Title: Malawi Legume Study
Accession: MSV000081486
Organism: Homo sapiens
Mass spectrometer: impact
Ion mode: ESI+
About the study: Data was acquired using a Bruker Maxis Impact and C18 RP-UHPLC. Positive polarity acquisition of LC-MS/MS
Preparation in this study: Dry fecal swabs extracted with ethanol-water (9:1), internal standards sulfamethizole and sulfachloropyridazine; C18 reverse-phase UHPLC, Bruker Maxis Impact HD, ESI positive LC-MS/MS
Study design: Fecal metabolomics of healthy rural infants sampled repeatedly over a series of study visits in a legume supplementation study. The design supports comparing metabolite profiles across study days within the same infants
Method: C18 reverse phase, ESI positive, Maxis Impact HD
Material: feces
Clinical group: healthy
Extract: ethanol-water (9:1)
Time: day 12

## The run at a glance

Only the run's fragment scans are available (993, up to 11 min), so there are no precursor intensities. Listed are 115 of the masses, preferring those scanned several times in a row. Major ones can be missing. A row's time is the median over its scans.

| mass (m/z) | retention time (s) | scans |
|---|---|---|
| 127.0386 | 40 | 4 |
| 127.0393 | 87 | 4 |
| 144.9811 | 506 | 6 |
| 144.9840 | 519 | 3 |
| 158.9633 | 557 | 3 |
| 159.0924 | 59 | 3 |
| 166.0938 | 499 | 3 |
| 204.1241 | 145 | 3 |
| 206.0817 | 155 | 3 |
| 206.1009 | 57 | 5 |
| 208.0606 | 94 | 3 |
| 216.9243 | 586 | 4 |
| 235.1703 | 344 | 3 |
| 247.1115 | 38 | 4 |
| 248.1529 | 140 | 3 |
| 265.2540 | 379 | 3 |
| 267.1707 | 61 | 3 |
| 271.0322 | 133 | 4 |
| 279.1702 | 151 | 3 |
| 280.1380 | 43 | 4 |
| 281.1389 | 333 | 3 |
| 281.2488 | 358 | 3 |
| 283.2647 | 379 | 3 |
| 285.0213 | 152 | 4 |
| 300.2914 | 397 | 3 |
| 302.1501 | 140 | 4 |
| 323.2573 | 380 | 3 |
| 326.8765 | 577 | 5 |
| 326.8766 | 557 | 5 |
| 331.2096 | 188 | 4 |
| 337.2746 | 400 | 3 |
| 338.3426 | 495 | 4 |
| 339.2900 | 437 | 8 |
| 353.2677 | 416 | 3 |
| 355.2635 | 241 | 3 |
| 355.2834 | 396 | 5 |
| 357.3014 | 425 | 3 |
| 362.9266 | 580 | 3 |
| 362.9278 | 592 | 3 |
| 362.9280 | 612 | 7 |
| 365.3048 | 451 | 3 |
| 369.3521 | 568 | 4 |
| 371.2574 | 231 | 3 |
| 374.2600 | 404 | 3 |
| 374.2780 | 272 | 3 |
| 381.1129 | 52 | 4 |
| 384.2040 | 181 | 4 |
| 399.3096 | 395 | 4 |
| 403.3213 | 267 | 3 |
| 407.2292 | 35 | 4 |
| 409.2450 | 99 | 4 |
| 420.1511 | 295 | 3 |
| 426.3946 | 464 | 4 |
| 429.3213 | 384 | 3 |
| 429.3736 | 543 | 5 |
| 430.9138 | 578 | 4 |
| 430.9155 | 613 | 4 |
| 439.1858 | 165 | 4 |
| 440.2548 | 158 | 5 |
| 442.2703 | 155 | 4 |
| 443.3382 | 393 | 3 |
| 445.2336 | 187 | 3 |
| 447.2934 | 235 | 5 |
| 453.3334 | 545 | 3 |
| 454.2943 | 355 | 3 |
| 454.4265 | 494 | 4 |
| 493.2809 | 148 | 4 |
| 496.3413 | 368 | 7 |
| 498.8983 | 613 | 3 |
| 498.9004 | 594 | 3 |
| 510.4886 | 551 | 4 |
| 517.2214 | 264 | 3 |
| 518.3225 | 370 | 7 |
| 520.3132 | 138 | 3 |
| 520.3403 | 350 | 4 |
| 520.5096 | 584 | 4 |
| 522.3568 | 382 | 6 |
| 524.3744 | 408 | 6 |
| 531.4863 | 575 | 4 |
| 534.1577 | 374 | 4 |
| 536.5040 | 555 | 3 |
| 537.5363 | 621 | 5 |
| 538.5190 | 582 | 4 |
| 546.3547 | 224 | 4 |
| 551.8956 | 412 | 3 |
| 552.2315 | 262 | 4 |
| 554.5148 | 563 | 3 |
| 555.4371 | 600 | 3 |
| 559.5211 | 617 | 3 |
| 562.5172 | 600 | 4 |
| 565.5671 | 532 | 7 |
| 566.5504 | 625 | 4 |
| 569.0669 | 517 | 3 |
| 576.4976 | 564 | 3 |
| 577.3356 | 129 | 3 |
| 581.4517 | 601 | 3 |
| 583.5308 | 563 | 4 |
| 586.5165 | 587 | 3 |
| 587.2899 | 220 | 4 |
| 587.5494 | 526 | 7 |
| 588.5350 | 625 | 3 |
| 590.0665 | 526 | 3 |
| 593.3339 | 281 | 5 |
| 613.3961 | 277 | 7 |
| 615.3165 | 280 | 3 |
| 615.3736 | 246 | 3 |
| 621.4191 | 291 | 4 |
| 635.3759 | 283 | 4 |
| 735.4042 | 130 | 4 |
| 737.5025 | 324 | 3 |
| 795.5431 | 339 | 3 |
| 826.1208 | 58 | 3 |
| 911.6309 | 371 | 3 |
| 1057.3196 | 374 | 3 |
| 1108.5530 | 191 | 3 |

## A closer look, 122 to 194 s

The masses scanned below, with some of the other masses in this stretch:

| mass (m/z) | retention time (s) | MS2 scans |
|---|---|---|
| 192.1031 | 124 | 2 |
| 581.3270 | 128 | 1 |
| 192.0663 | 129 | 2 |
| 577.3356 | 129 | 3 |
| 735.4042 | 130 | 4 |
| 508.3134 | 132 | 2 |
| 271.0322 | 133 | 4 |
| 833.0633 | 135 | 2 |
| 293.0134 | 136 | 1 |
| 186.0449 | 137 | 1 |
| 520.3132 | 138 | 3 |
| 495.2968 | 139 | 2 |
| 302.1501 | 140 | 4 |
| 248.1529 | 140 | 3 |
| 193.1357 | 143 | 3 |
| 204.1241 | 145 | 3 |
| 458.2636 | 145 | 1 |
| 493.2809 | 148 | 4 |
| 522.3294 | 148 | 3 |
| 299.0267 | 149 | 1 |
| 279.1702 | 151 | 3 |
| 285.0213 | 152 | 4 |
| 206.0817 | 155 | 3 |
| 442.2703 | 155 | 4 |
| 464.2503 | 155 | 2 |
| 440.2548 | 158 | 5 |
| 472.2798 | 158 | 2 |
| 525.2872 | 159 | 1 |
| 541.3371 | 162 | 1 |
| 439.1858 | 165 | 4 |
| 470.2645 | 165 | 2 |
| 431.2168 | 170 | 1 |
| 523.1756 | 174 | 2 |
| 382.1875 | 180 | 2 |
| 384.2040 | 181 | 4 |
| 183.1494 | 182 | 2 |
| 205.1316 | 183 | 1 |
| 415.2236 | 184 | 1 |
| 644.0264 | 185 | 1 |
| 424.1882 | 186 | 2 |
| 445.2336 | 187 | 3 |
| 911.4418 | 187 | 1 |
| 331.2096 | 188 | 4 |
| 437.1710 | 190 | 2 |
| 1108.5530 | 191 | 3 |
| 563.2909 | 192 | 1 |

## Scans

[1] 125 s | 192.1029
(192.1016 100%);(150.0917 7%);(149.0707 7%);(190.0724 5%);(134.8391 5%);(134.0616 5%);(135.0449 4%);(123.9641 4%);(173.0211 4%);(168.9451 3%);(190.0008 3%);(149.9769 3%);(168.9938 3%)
The ion is C11H14NO2+. This scan alone may not settle the call.

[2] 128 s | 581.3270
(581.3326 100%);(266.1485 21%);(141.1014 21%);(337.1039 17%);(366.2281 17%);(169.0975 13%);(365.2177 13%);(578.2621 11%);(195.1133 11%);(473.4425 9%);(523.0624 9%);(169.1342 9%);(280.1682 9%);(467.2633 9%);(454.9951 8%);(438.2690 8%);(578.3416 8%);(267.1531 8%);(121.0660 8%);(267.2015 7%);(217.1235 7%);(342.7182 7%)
Small ions: 121.0660 C8H9O+. No confident formula. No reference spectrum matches.

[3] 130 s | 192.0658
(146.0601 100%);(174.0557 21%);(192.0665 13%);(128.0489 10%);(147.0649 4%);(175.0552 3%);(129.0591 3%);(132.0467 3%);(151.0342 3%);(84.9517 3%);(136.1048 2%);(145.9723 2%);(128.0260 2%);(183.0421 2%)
Tentatively (2-oxo-2,3-dihydro-1H-indol-3-yl)acetic acid, O=C(O)CC1C(O)=Nc2ccccc21 (C10H9NO3, [M+H]+). This scan alone may not settle the call.
Chance of each structure for C10H9NO3 [M+H]+:
(2-oxo-2,3-dihydro-1H-indol-3-yl)acetic acid, O=C(O)CC1C(O)=Nc2ccccc21: 57%
5-hydroxyindole-3-acetic acid, O=C(O)Cc1c[nH]c2ccc(O)cc12: 4%
not listed: 39%
Peaks:
192.0665 precursor
174.0557 C10H8NO2+
146.0601 C9H8NO+
128.0489 C9H6N+

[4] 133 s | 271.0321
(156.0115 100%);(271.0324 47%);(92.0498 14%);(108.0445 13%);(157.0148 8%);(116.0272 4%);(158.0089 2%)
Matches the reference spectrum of sulfamethizole. Formula C9H10N4O2S2, ion [M+H]+, structure Cc1nnc(NS(=O)(=O)c2ccc(N)cc2)s1.
Peaks:
271.0324 precursor
158.0089 C6H8NS2+
156.0115 C6H6NO2S+
116.0272 C3H6N3S+
108.0445 C6H6NO+
92.0498 C6H6N+

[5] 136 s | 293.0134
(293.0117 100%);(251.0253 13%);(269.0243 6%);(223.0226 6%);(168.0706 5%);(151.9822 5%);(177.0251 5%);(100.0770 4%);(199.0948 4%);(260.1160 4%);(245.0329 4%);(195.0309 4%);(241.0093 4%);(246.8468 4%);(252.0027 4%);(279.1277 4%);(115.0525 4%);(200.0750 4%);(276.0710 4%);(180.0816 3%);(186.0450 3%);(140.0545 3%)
Appears at about the same time as scan 4, and together they fit one molecule, C9H10N4O2S2, as [M+H]+ there and [M+Na]+ here. That would make the ion C9H10N4NaO2S2+.

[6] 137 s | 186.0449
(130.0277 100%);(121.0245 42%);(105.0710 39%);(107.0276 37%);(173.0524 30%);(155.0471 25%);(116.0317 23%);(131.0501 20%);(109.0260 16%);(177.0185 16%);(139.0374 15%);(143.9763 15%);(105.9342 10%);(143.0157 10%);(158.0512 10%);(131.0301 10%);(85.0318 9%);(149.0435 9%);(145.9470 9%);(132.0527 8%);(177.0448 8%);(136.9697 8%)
No confident formula. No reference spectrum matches.

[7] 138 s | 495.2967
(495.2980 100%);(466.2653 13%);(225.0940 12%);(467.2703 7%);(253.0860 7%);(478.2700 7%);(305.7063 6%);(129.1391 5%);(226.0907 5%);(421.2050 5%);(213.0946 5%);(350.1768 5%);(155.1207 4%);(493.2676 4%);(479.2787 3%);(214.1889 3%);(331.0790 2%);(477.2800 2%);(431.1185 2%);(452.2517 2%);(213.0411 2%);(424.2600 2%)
The ion is C28H39N4O4+. This scan alone may not settle the call.

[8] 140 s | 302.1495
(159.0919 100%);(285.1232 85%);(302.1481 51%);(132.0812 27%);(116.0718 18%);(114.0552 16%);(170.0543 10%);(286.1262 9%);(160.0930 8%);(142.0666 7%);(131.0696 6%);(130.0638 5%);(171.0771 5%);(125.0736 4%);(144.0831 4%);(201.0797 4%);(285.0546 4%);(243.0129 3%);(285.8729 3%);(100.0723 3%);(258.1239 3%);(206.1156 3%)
Likely trp-pro, NC(Cc1c[nH]c2ccccc12)C(=O)N1CCCC1C(=O)O or a close isomer (C16H19N3O3, [M+H]+). Likely class: Carboxylic acids and derivatives.
Peaks:
302.1481 precursor
285.1232 C16H17N2O3+
171.0771 C7H11N2O3+
159.0919 C10H11N2+
132.0812 C9H10N+
131.0696 C6H11O3+
116.0718 C5H10NO2+
114.0552 C5H8NO2+

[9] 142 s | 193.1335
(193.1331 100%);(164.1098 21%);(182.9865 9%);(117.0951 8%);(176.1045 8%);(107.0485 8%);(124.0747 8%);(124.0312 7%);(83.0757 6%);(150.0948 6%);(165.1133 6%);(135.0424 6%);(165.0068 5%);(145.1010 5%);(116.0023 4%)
Ion formula probably C11H17N2O+.

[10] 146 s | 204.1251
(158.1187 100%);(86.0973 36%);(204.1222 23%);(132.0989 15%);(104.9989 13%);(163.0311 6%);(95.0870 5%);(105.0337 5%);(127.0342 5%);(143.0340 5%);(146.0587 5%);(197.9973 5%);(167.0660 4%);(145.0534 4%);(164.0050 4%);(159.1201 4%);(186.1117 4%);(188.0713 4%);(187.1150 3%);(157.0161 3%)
Precursor loses CH2O2 to 158.1187. Small ions: 158.1187 C8H16NO2+, 86.0973 C5H12N+. No confident formula. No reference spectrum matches.

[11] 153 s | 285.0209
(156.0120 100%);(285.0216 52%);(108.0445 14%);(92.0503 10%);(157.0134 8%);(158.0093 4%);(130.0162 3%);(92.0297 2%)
Sulfachloropyridazine, C10H9ClN4O2S, [M+H]+, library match (level 2). SMILES Nc1ccc(S(=O)(=O)Nc2ccc(Cl)nn2)cc1 Ambiguous: Sulfaclozine (Nc1ccc(S(=O)(=O)Nc2cncc(Cl)n2)cc1) fits too. Class: Benzene and substituted derivatives.
Peaks:
285.0216 precursor
156.0120 C6H6NO2S+
130.0162 C4H5ClN3+
108.0445 C6H6NO+
92.0503 C6H6N+

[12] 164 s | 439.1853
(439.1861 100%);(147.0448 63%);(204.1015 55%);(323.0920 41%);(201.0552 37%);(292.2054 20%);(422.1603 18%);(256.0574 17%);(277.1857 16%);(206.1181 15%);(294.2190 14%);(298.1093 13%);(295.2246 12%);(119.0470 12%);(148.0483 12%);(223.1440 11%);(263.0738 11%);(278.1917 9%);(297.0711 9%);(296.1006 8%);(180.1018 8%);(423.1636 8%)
Ion formula probably C24H27N2O6+. This scan alone may not settle the call.
Peaks:
439.1861 precursor
422.1603 C24H24NO6+
323.0920 C19H15O5+
298.1093 C17H16NO4+
292.2054 C21H26N+
278.1917 C20H24N+
223.1440 C12H19N2O2+
206.1181 C12H16NO2+
204.1015 C12H14NO2+
201.0552 C12H9O3+
180.1018 C10H14NO2+
147.0448 C9H7O2+

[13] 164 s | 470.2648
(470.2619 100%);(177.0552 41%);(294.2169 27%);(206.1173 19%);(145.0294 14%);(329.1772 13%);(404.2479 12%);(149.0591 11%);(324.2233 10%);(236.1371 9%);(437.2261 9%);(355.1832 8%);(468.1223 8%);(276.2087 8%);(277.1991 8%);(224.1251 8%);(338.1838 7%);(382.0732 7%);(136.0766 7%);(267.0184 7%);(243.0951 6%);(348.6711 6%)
Likely formula C26H35N3O5 ([M+H]+, ion C26H36N3O5+). This scan alone may not settle the call.
Peaks:
470.2619 precursor
355.1832 C24H23N2O+
294.2169 C16H28N3O2+
224.1251 C7H18N3O5+
206.1173 C12H16NO2+
177.0552 C10H9O3+
149.0591 C9H9O2+
145.0294 C9H5O2+
136.0766 C8H10NO+

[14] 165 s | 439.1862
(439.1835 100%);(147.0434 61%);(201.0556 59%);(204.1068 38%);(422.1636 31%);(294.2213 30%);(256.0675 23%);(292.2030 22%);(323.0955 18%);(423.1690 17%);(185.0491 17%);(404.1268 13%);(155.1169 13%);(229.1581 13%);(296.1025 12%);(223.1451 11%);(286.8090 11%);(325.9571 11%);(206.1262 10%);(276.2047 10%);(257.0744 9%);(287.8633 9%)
Ion formula probably C24H27N2O6+. This scan alone may not settle the call.

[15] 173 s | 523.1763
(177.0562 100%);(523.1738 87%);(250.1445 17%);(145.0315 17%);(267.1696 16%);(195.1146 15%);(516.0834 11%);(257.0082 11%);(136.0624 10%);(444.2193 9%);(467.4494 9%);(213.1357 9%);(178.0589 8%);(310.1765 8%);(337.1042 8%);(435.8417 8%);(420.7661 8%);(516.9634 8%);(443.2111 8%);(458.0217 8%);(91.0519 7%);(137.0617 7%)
Likely formula C24H30N2O9S ([M+H]+, ion C24H31N2O9S+). Likely class: Cinnamic acids and derivatives. This scan alone may not settle the call.
Chance of each structure for C24H30N2O9S [M+H]+:
COc1cc(CCC(=O)NCCCCNC(=O)C=Cc2ccc(OS(=O)(=O)O)c(OC)c2)ccc1O (in silico): 15%
not listed: 85%
Peaks:
523.1738 precursor
267.1696 C14H23N2O3+
250.1445 C14H20NO3+
145.0315 C6H9O2S+

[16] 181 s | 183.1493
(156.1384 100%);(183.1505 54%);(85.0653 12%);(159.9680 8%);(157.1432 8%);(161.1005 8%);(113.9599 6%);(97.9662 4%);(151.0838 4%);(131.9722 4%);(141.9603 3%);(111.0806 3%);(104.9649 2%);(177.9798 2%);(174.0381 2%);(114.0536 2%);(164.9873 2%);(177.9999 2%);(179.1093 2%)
Likely formula C10H18N2O ([M+H]+, ion C10H19N2O+). This scan alone may not settle the call.
Peaks:
183.1505 precursor
156.1384 C9H18NO+
85.0653 C5H9O+

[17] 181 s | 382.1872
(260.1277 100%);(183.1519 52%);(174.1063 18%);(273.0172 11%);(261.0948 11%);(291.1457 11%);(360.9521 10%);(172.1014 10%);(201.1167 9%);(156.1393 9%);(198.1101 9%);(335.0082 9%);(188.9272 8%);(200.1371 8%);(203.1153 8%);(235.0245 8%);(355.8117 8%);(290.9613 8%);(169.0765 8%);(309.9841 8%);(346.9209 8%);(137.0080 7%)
Small ions: 156.1393 C9H18NO+. No confident formula. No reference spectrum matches.

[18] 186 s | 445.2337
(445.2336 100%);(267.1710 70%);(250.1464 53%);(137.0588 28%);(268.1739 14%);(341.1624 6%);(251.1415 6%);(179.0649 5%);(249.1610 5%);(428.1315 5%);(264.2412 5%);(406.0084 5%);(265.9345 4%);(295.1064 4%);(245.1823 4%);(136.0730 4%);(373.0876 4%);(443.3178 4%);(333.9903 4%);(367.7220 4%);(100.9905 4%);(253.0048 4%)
Likely formula C24H32N2O6 ([M+H]+, ion C24H33N2O6+).
Chance of each structure for C24H32N2O6 [M+H]+:
JBIR-94, COc1cc(CCC(=O)NCCCCNC(=O)CCc2ccc(O)c(OC)c2)ccc1O: 39%
not listed: 61%
Peaks:
445.2336 precursor
267.1710 C14H23N2O3+
251.1415 C18H19O+
249.1610 C14H21N2O2+
179.0649 C5H11N2O5+
137.0588 C8H9O2+

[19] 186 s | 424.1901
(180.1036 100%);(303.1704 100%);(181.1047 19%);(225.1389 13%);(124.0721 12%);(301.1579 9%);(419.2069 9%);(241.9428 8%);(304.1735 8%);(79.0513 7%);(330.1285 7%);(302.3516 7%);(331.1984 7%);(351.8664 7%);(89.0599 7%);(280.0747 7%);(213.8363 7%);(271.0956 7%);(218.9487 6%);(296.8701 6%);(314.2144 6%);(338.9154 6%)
Small ions: 89.0599 C4H9O2+. No confident formula. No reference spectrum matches.

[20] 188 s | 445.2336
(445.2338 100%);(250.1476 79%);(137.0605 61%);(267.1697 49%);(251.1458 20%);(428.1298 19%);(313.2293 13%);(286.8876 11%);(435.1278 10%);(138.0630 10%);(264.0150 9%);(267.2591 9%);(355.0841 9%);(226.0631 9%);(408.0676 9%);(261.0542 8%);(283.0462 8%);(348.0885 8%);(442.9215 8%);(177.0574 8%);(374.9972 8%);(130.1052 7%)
Ion formula probably C24H33N2O6+.
Chance of each structure for C24H32N2O6 [M+H]+:
JBIR-94, COc1cc(CCC(=O)NCCCCNC(=O)CCc2ccc(O)c(OC)c2)ccc1O: 39%
not listed: 61%
Peaks:
445.2338 precursor
313.2293 C20H29N2O+
267.1697 C14H23N2O3+
137.0605 C8H9O2+

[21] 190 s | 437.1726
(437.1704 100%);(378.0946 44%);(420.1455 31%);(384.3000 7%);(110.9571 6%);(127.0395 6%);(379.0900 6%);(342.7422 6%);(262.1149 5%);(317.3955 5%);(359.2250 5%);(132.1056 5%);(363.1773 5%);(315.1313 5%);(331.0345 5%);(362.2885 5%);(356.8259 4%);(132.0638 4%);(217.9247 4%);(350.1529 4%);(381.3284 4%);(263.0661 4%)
Ion formula probably C24H25N2O6+. This scan alone may not settle the call.
Peaks:
437.1704 precursor
420.1455 C24H22NO6+
379.0900 C20H15N2O6+
378.0946 C21H16NO6+
263.0661 C12H11N2O5+
127.0395 C6H7O3+

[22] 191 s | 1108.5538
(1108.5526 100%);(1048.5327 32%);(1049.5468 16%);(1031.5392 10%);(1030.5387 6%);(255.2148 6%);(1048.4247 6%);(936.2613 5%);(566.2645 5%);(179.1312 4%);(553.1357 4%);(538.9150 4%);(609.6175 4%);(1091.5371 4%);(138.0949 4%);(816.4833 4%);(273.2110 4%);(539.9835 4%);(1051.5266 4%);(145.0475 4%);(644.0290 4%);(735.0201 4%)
Ion formula probably C52H86NO24+.

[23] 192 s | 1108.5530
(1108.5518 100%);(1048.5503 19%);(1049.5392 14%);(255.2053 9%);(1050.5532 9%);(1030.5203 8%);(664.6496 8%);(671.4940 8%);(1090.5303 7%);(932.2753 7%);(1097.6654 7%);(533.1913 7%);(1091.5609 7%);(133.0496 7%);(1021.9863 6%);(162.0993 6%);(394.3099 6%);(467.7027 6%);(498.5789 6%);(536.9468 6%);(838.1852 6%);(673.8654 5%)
Ion formula probably C52H86NO24+. This scan alone may not settle the call.

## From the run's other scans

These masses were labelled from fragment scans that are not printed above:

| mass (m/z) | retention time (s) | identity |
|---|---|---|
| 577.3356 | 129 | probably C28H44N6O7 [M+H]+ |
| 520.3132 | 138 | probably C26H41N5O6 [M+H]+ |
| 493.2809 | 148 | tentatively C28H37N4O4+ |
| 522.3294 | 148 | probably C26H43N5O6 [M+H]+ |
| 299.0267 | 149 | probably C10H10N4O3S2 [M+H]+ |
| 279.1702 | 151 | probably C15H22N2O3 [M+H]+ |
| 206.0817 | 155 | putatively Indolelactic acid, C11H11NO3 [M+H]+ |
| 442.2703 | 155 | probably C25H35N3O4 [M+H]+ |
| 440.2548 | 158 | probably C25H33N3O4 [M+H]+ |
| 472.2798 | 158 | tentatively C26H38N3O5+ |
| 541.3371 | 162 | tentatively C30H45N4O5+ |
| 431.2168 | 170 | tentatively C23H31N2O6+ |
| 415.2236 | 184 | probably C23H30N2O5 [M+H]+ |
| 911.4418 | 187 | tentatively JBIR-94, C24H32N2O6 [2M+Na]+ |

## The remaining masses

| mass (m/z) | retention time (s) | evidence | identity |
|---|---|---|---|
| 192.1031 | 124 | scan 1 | probably C11H14NO2+ |
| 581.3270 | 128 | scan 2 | no label |
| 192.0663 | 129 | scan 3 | tentatively (2-oxo-2,3-dihydro-1H-indol-3-yl)acetic acid, C10H9NO3 [M+H]+ |
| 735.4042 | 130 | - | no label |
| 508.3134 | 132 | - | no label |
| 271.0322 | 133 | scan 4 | putatively sulfamethizole, C9H10N4O2S2 [M+H]+, often an added standard |
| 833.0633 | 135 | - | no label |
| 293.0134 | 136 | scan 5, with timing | probably [M+Na]+ of the molecule that gives 271.0322 (putatively sulfamethizole), often an added standard |
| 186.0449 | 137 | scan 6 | no label |
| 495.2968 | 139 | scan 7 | probably C28H39N4O4+ |
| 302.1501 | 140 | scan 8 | likely trp-pro or an isomer, C16H19N3O3 [M+H]+ |
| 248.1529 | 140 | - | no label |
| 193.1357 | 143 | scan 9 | tentatively C11H17N2O+ |
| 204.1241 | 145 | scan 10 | no label |
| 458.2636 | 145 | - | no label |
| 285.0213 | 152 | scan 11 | putatively Sulfachloropyridazine or an isomer, C10H9ClN4O2S [M+H]+, often an added standard |
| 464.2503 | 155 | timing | probably [M+Na]+ of the molecule that gives 442.2703 (C25H35N3O4) |
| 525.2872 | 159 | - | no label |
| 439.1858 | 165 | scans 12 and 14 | tentatively C24H27N2O6+ |
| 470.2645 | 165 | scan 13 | probably C26H35N3O5 [M+H]+ |
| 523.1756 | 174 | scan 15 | probably C24H30N2O9S [M+H]+ |
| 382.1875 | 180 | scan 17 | no label |
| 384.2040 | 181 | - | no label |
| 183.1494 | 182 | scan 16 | probably C10H18N2O [M+H]+ |
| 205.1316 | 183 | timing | probably [M+Na]+ of the molecule that gives 183.1494 (C10H18N2O) |
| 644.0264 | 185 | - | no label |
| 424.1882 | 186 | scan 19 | no label |
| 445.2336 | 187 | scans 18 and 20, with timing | probably [M+H]+ of the molecule that gives 911.4418 (tentatively JBIR-94) |
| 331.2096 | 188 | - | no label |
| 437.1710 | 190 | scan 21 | tentatively C24H25N2O6+ |
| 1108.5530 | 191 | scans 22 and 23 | tentatively C52H86NO24+ |
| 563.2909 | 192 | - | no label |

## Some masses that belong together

- At 133 s, 2 masses probably come from one molecule, putatively sulfamethizole (C9H10N4O2S2), often an added standard: 271.0322 [M+H]+ and 293.0134 [M+Na]+.
- At 155 s, 2 masses probably come from one molecule, C25H35N3O4: 442.2703 [M+H]+ and 464.2503 [M+Na]+.
- At 182 s, 2 masses probably come from one molecule, C10H18N2O: 183.1494 [M+H]+ and 205.1316 [M+Na]+.
- At 187 s, 2 masses probably come from one molecule, tentatively JBIR-94 (C24H32N2O6): 911.4418 [2M+Na]+ and 445.2336 [M+H]+.